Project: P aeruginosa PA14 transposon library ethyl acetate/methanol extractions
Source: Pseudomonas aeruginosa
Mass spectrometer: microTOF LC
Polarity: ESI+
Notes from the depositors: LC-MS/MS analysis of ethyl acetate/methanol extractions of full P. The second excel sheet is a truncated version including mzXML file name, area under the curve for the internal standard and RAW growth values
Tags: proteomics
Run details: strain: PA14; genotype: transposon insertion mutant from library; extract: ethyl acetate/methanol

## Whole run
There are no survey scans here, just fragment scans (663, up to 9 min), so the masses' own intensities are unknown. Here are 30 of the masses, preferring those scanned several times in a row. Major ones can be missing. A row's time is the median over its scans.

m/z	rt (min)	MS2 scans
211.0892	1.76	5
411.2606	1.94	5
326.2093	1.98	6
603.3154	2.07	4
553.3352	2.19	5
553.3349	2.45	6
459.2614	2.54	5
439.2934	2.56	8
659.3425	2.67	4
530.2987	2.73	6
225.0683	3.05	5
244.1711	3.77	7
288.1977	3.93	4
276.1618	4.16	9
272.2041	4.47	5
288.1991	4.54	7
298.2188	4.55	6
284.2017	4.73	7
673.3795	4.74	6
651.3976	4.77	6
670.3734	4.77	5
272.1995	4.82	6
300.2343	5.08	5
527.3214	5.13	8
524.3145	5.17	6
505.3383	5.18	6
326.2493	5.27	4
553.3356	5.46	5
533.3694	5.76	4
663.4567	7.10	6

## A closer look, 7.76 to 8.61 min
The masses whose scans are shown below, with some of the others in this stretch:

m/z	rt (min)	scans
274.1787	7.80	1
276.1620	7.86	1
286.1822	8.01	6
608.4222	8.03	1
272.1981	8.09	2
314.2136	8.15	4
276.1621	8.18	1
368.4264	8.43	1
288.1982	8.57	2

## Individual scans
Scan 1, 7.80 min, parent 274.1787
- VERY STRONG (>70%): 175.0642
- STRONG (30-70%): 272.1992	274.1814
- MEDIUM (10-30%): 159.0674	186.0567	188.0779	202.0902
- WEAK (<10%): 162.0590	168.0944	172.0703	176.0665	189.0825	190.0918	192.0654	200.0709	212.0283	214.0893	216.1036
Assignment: Ion C17H24NO2+, likely [M+H]+ of C17H23NO2; structure open. A better scan would help confirm this. Confidence 0.72.
Possible structures for C17H23NO2 [M+H]+ (probability):
1-hydroxy-2-octylquinolin-4-one, CCCCCCCCc1cc(=O)c2ccccc2n1O, p=0.11
3-hydroxy-2-octyl-1H-quinolin-4-one, CCCCCCCCc1nc2ccccc2c(O)c1O (in silico), p=0.05
2-heptyl-1-methoxy-4(1H)-quinolinone, CCCCCCCc1cc(=O)c2ccccc2n1OC, p=0.05
not listed, p=0.79
Peak formulas, by exact mass:
216.1036 C13H14NO2+ (C4H10 lost)
274.1814 C17H24NO2+ precursor

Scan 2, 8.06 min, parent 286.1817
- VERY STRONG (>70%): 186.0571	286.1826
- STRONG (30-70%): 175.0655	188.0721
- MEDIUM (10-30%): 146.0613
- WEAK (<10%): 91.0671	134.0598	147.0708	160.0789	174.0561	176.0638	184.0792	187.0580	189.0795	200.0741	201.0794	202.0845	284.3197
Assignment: Probably not a sample metabolite as such: calcium adduct ion, CaC15H29NNa+. Confidence 0.79.

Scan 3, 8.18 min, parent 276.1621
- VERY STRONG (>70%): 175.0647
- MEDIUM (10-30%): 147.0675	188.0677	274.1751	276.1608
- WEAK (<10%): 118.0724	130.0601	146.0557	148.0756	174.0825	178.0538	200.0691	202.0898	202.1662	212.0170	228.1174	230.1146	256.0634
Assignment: Best ion formula, uncertain: C16H22NO3+. Confidence 0.67.
Peak formulas, by exact mass:
148.0756 C9H10NO+ (C7H12O2 lost)
276.1608 C16H22NO3+ precursor

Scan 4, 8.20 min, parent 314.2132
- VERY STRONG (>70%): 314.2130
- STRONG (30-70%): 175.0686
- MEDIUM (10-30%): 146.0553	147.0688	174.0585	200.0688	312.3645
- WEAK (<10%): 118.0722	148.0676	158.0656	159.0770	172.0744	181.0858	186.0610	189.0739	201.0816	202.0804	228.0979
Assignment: Best ion formula, uncertain: C20H28NO2+.

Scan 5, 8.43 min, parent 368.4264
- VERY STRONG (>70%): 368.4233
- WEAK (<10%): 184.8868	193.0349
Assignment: Best ion formula, uncertain: C25H54N+. A better scan would help confirm this.

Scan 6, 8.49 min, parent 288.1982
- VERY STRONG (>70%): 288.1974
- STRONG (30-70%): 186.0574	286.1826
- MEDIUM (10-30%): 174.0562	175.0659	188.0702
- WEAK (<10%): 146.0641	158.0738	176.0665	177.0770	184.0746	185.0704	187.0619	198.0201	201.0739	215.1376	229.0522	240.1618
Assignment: Probably not a sample metabolite as such: calcium adduct ion, CaC17H30N+. Confidence 0.56.

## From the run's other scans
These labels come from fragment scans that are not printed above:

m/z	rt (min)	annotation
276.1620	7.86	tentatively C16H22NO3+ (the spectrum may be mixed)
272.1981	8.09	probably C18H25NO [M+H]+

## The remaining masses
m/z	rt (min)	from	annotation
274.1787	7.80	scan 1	probably C17H23NO2 [M+H]+
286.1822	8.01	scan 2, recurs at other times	probably a calcium adduct ion (perhaps background, or a peak's tail)
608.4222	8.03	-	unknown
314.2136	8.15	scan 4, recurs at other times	tentatively C20H28NO2+ (perhaps background, or a peak's tail)
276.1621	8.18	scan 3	tentatively C16H22NO3+
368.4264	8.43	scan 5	tentatively C25H54N+
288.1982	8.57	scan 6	probably a calcium adduct ion